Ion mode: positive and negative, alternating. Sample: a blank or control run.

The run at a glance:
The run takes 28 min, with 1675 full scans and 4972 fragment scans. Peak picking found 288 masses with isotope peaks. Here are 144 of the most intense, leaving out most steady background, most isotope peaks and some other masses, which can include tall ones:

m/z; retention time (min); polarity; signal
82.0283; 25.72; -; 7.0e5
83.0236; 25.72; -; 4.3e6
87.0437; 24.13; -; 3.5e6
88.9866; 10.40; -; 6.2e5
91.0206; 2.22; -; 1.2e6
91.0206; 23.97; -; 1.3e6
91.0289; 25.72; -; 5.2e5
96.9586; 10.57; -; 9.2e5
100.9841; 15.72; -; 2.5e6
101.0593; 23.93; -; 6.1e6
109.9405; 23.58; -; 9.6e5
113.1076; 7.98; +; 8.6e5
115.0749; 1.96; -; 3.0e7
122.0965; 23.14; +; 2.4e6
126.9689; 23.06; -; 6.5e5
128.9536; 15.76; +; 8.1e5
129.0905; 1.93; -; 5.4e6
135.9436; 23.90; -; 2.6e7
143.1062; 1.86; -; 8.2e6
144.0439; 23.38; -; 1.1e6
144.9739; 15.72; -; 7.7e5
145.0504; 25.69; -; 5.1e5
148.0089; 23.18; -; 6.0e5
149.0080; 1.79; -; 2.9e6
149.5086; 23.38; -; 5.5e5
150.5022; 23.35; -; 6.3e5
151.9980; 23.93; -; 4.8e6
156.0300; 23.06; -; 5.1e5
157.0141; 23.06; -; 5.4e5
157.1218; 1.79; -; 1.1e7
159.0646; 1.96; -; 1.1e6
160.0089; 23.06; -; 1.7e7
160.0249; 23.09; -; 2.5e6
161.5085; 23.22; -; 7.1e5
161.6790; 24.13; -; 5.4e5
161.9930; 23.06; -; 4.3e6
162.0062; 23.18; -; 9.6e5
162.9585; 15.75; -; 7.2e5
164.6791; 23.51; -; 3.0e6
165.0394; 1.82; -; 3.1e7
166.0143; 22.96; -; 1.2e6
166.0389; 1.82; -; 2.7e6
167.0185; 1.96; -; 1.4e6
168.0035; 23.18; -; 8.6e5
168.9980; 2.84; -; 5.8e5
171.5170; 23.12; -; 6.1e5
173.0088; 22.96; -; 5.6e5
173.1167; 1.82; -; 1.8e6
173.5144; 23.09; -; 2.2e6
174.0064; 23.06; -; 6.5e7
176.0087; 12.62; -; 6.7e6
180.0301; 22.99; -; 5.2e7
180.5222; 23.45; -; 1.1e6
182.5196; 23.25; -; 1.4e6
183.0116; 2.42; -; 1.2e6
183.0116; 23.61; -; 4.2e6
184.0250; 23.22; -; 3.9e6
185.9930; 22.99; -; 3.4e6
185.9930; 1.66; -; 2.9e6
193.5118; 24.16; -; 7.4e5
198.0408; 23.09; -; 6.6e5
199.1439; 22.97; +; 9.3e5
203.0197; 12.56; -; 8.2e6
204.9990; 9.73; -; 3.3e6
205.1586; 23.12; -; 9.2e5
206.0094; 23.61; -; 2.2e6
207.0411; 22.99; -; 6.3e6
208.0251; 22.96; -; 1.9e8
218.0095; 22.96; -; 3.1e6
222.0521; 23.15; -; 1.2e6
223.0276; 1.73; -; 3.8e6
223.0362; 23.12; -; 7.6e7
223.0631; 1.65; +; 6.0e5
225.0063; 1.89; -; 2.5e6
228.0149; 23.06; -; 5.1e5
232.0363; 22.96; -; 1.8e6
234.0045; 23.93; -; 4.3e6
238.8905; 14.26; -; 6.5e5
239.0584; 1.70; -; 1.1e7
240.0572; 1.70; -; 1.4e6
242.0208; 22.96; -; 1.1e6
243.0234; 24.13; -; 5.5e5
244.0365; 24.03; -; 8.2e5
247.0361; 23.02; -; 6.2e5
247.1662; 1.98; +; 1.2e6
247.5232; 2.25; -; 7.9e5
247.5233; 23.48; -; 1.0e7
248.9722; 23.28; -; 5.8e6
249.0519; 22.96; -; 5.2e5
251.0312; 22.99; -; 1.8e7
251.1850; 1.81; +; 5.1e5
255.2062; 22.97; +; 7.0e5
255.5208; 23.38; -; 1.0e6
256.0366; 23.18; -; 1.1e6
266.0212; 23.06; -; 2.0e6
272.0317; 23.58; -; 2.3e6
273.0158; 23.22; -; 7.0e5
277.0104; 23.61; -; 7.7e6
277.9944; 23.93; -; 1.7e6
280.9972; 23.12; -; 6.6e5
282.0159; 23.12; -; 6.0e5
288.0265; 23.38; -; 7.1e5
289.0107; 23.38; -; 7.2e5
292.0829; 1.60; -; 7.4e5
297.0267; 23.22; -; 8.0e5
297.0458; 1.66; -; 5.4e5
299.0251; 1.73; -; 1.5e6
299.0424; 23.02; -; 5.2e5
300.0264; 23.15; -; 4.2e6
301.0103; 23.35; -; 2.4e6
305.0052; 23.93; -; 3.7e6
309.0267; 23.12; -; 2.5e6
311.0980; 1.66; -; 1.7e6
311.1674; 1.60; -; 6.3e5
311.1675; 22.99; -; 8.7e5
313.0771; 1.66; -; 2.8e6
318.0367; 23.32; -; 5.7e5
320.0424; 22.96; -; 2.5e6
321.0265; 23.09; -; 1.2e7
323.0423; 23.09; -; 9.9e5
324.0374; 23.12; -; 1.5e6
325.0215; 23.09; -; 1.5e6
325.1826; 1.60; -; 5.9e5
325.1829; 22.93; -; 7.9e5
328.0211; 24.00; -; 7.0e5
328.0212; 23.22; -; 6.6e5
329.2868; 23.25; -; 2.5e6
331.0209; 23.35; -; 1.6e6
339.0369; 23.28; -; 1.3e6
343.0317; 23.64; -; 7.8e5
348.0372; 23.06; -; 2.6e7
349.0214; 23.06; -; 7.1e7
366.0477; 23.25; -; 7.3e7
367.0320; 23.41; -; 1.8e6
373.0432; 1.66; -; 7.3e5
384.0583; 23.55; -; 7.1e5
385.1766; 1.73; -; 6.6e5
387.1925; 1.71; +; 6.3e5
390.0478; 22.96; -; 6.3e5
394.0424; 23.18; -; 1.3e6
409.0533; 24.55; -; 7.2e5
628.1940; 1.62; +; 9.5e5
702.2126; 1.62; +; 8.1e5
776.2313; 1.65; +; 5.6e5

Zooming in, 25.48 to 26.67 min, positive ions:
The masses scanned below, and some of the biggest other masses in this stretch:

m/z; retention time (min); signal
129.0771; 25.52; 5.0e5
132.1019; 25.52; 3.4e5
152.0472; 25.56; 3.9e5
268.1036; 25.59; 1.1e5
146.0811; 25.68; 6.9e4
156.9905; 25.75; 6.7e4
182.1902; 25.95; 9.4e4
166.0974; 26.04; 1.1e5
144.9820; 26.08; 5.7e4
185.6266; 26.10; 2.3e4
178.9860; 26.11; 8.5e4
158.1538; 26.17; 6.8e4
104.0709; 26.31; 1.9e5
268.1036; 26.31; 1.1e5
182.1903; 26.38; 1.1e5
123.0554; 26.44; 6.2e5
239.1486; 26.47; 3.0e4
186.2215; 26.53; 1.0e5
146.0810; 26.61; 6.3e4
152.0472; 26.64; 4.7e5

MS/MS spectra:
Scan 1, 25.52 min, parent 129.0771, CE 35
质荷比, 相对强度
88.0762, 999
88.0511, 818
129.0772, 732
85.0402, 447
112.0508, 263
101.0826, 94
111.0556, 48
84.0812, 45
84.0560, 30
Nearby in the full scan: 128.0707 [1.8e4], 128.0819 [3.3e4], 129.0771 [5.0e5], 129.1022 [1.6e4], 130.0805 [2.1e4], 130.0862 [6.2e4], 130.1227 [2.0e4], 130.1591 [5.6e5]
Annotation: The ion is C4H9N4O+. Class: Carboxylic acids and derivatives.
Annotated peaks:
85.0402 = C3H5N2O+ (CH4N2 lost)
112.0508 = C4H6N3O+ (NH3 lost)
129.0772 = C4H9N4O+ (precursor)

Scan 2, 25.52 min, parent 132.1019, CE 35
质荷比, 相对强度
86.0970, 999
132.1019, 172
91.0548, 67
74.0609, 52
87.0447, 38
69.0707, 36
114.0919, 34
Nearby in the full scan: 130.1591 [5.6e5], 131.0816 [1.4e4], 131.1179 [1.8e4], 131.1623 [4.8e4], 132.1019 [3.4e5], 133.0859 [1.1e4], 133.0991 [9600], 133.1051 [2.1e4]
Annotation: [M+H]+ of C6H13NO2; a weak lead is Isoleucine, CCC(C)C(N)C(=O)O or something close to it. Class: Carboxylic acids and derivatives.
Ranked candidates for C6H13NO2 [M+H]+:
Isoleucine, CCC(C)C(N)C(=O)O 26%
Leucine, CC(C)CC(N)C(=O)O 9%
Norleucine, CCCCC(N)C(=O)O 3%
other 62%
Annotated peaks:
74.0609 = C3H8NO+ (C3H6O lost)
86.0970 = C5H12N+ (CH2O2 lost)
132.1019 = C6H14NO2+ (precursor)

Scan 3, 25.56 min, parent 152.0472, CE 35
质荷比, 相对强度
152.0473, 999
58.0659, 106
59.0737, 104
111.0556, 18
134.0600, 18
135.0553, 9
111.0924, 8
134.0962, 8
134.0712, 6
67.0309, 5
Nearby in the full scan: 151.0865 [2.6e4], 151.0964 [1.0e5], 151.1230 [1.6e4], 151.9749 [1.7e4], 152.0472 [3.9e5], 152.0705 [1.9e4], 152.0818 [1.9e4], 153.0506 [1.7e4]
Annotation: Ion formula probably C6H11KNO+. Another ion of the same compound would help confirm this.
Annotated peaks:
58.0659 = C3H8N+ (C3H3KO lost)
152.0473 = C6H11KNO+ (precursor)

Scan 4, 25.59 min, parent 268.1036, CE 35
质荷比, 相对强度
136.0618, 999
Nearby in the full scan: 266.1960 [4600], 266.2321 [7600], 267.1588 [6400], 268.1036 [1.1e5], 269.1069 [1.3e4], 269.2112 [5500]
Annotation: Ion formula probably C10H14N5O4+.

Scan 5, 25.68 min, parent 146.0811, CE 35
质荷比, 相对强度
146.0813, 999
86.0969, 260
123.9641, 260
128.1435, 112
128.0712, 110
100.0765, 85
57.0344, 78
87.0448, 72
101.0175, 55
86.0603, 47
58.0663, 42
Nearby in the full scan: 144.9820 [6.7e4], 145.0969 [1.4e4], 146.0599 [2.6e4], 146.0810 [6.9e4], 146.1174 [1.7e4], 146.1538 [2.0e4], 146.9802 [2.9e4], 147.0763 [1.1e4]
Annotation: C6H12NO3+; most likely C6H11NO3 as [M+H]+. No structure assigned.
Annotated peaks:
57.0344 = C3H5O+ (C3H7NO2 lost)
58.0663 = C3H8N+ (C3H4O3 lost)
86.0603 = C4H8NO+ (C2H4O2 lost)
87.0448 = C4H7O2+ (C2H5NO lost)
100.0765 = C5H10NO+ (CH2O2 lost)
128.0712 = C6H10NO2+ (H2O lost)
146.0813 = C6H12NO3+ (precursor)

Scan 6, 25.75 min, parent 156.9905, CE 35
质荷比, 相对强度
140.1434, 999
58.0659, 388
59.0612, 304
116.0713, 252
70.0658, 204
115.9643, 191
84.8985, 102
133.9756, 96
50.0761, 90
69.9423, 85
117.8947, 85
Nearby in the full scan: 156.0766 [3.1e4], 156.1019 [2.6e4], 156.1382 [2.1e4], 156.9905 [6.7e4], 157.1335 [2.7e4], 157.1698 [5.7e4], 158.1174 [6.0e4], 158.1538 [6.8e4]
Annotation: Unassigned. The spectrum may be mixed.

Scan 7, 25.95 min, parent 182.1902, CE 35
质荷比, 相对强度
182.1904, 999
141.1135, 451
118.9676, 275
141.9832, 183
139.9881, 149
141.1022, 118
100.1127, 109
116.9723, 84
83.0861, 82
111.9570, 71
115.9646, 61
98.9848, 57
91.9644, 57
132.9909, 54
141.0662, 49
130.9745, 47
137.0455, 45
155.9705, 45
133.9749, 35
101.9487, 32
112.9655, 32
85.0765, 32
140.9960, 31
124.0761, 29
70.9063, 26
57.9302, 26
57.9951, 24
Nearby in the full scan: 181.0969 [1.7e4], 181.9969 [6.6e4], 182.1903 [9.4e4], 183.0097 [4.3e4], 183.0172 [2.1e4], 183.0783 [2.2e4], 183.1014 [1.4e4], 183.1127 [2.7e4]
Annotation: Ion formula probably C12H24N+. Some main peaks are unassigned, so the spectrum may be mixed. The spectrum may be mixed.

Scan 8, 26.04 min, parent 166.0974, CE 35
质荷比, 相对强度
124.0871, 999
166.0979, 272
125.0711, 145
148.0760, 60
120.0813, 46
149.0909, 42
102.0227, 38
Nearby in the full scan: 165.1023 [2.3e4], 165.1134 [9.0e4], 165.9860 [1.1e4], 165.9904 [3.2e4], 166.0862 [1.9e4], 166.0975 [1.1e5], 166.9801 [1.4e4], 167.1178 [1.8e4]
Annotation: C8H12N3O+; most likely C8H11N3O as [M+H]+. No structure assigned.
Annotated peaks:
124.0871 = C6H10N3+ (C2H2O lost)
125.0711 = C6H9N2O+ (C2H3N lost)
166.0979 = C8H12N3O+ (precursor)

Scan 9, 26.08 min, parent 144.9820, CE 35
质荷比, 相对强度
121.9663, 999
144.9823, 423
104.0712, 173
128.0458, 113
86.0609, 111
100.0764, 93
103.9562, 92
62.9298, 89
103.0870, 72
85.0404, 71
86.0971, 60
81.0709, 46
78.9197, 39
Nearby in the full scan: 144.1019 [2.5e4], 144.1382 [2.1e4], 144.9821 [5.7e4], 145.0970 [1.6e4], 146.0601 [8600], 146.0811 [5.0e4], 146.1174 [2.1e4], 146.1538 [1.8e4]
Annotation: Ion formula probably C2H7ClO3P+. Some main peaks are unassigned, so the spectrum may be mixed.

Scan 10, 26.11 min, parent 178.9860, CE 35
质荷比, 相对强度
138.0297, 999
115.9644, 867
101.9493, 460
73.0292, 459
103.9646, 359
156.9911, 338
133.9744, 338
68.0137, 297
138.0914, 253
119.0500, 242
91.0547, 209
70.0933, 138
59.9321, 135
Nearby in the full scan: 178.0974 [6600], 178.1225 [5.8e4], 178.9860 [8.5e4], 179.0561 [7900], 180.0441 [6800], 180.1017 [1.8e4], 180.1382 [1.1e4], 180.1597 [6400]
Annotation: Likely inorganic or metal-containing ion.

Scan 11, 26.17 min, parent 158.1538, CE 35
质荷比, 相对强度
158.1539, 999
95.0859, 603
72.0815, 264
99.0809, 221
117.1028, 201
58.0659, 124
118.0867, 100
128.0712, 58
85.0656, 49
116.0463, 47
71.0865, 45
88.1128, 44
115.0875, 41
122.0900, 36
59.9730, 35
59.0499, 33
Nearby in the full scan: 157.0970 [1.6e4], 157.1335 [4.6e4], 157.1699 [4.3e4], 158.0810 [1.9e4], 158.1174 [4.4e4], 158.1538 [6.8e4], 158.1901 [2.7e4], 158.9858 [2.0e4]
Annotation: The ion is C9H20NO+.
Annotated peaks:
58.0659 = C3H8N+ (C6H12O lost)
59.0499 = C3H7O+ (C6H13N lost)
71.0865 = C5H11+ (C4H9NO lost)
72.0815 = C4H10N+ (C5H10O lost)
85.0656 = C5H9O+ (C4H11N lost)
88.1128 = C5H14N+ (C4H6O lost)
95.0859 = C7H11+
99.0809 = C6H11O+ (C3H9N lost)
158.1539 = C9H20NO+ (precursor)

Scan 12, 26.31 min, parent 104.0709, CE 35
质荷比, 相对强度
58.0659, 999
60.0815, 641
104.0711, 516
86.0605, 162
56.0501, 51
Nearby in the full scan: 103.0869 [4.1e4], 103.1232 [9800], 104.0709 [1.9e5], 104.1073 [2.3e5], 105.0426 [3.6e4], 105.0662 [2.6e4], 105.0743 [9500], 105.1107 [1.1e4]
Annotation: C4H10NO2+; most likely C4H9NO2 as [M+H]+. No structure assigned. The spectrum may be mixed.
Ranked candidates for C4H9NO2 [M+H]+:
N-Ethylglycine, CCNCC(=O)O 9%
Dimethylglycine, CN(C)CC(=O)O 9%
2-aminobutyric acid, CCC(N)C(=O)O 6%
2-(dimethylamino)-2-hydroxyacetaldehyde, CN(C)C(O)C=O 5%
3-amino-1-hydroxybutan-2-one, CC(N)C(=O)CO 4%
other 67%
Annotated peaks:
56.0501 = C3H6N+ (CH4O2 lost)
58.0659 = C3H8N+ (CH2O2 lost)
60.0815 = C3H10N+ (CO2 lost)
86.0605 = C4H8NO+ (H2O lost)
104.0711 = C4H10NO2+ (precursor)

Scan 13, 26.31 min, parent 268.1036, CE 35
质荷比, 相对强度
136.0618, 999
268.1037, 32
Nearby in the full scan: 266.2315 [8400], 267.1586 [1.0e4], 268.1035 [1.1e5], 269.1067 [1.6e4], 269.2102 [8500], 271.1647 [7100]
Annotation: C10H14N5O4+; most likely C10H13N5O4 as [M+H]+. No structure assigned. Class: Purine nucleosides. A better scan would help confirm this.
Ranked candidates for C10H13N5O4 [M+H]+:
Adenosine, Nc1ncnc2c1ncn2C1OC(CO)C(O)C1O 26%
2-(6-aminopurin-9-yl)-5-methoxyoxolane-3,4-diol, COC1OC(n2cnc3c(N)ncnc32)C(O)C1O 3%
other 71%

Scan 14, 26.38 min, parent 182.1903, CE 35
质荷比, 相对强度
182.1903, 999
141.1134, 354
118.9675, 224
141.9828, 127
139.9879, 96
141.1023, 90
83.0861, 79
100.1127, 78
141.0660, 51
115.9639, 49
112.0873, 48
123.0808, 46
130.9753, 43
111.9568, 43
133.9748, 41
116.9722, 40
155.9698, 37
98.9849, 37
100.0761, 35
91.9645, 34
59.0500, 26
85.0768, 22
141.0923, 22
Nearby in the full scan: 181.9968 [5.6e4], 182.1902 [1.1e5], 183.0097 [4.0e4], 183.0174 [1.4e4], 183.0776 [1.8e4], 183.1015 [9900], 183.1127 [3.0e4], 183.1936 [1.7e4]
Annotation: Ion formula probably C12H24N+.

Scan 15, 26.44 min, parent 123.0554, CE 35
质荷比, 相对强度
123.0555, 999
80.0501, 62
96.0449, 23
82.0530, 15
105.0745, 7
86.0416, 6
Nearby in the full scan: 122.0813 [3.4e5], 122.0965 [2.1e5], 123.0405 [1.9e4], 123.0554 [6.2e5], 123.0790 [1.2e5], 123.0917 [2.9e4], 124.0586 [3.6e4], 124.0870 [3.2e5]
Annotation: [M+H]+ of C6H6N2O; a weak lead is Isonicotinamide, NC(=O)c1ccncc1 or something close to it.
Annotated peaks:
80.0501 = C5H6N+ (HNCO lost)
96.0449 = C5H6NO+ (HCN lost)
123.0555 = C6H7N2O+ (precursor)

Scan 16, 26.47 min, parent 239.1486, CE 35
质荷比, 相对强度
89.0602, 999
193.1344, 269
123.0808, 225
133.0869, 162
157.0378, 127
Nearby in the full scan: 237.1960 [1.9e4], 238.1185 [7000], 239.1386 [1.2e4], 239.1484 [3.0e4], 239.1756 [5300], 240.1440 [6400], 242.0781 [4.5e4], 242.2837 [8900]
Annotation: Tentatively pentaethylene glycol, OCCOCCOCCOCCOCCO (C10H22O6, [M+H]+).
Ranked candidates for C10H22O6 [M+H]+:
pentaethylene glycol, OCCOCCOCCOCCOCCO 65%
other 35%
Annotated peaks:
89.0602 = C4H9O2+ (C6H14O4 lost)
123.0808 = C8H11O+
133.0869 = C6H13O3+ (C4H10O3 lost)

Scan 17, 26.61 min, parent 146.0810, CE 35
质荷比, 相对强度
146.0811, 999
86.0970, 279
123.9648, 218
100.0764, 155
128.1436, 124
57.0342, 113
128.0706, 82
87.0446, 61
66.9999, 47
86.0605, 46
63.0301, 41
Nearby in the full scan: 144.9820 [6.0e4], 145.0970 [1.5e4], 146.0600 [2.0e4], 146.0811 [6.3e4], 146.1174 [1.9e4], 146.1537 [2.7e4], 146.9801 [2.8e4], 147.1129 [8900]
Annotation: C6H12NO3+; most likely C6H11NO3 as [M+H]+. No structure assigned. The spectrum may be mixed.
Annotated peaks:
57.0342 = C3H5O+ (C3H7NO2 lost)
86.0605 = C4H8NO+ (C2H4O2 lost)
87.0446 = C4H7O2+ (C2H5NO lost)
100.0764 = C5H10NO+ (CH2O2 lost)
128.0706 = C6H10NO2+ (H2O lost)
146.0811 = C6H12NO3+ (precursor)

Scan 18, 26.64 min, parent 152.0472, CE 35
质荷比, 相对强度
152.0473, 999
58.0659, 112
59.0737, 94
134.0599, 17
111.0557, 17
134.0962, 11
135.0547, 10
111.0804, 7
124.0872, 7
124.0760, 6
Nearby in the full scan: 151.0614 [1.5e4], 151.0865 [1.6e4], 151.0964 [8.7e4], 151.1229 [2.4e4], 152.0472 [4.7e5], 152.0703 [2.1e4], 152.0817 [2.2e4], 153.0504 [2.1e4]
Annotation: Tentatively Caprolactam, OC1=NCCCCC1 (C6H11NO, [M+K]+). Another ion of the same compound would help confirm this.
Annotated peaks:
58.0659 = C3H8N+ (C3H3KO lost)
152.0473 = C6H11KNO+ (precursor)

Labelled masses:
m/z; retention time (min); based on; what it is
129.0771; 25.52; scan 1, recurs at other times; C4H9N4O+ (perhaps background, or a peak's tail)
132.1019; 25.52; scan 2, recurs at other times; tentatively Isoleucine or an isomer, C6H13NO2 [M+H]+ (perhaps background, or a peak's tail)
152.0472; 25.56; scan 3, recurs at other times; tentatively C6H11KNO+ (perhaps background, or a peak's tail)
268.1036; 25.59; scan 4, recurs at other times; tentatively C10H14N5O4+ (perhaps background, or a peak's tail)
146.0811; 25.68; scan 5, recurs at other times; probably C6H11NO3 [M+H]+ (perhaps background, or a peak's tail)
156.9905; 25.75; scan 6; unlabelled
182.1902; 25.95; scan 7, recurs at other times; tentatively C12H24N+ (the spectrum may be mixed) (perhaps background, or a peak's tail)
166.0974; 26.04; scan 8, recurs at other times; probably C8H11N3O [M+H]+ (perhaps background, or a peak's tail)
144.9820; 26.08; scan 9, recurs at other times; tentatively C2H7ClO3P+ (the spectrum may be mixed) (perhaps background, or a peak's tail)
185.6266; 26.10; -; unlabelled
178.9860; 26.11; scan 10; probably an inorganic or metal-containing ion
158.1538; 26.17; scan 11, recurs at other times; C9H20NO+ (perhaps background, or a peak's tail)
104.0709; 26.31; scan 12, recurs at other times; probably C4H9NO2 [M+H]+ (the spectrum may be mixed) (perhaps background, or a peak's tail)
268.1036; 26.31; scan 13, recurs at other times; probably C10H13N5O4 [M+H]+ (perhaps background, or a peak's tail)
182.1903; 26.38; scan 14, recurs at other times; tentatively C12H24N+ (perhaps background, or a peak's tail)
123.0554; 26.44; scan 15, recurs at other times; tentatively Isonicotinamide or an isomer, C6H6N2O [M+H]+ (perhaps background, or a peak's tail)
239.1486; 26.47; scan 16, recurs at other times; tentatively pentaethylene glycol, C10H22O6 [M+H]+, usually a lab contaminant (perhaps background, or a peak's tail)
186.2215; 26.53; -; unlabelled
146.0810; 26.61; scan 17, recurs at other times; probably C6H11NO3 [M+H]+ (the spectrum may be mixed) (perhaps background, or a peak's tail)
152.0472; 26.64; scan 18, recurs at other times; tentatively Caprolactam, C6H11NO [M+K]+, usually a lab contaminant (perhaps background, or a peak's tail)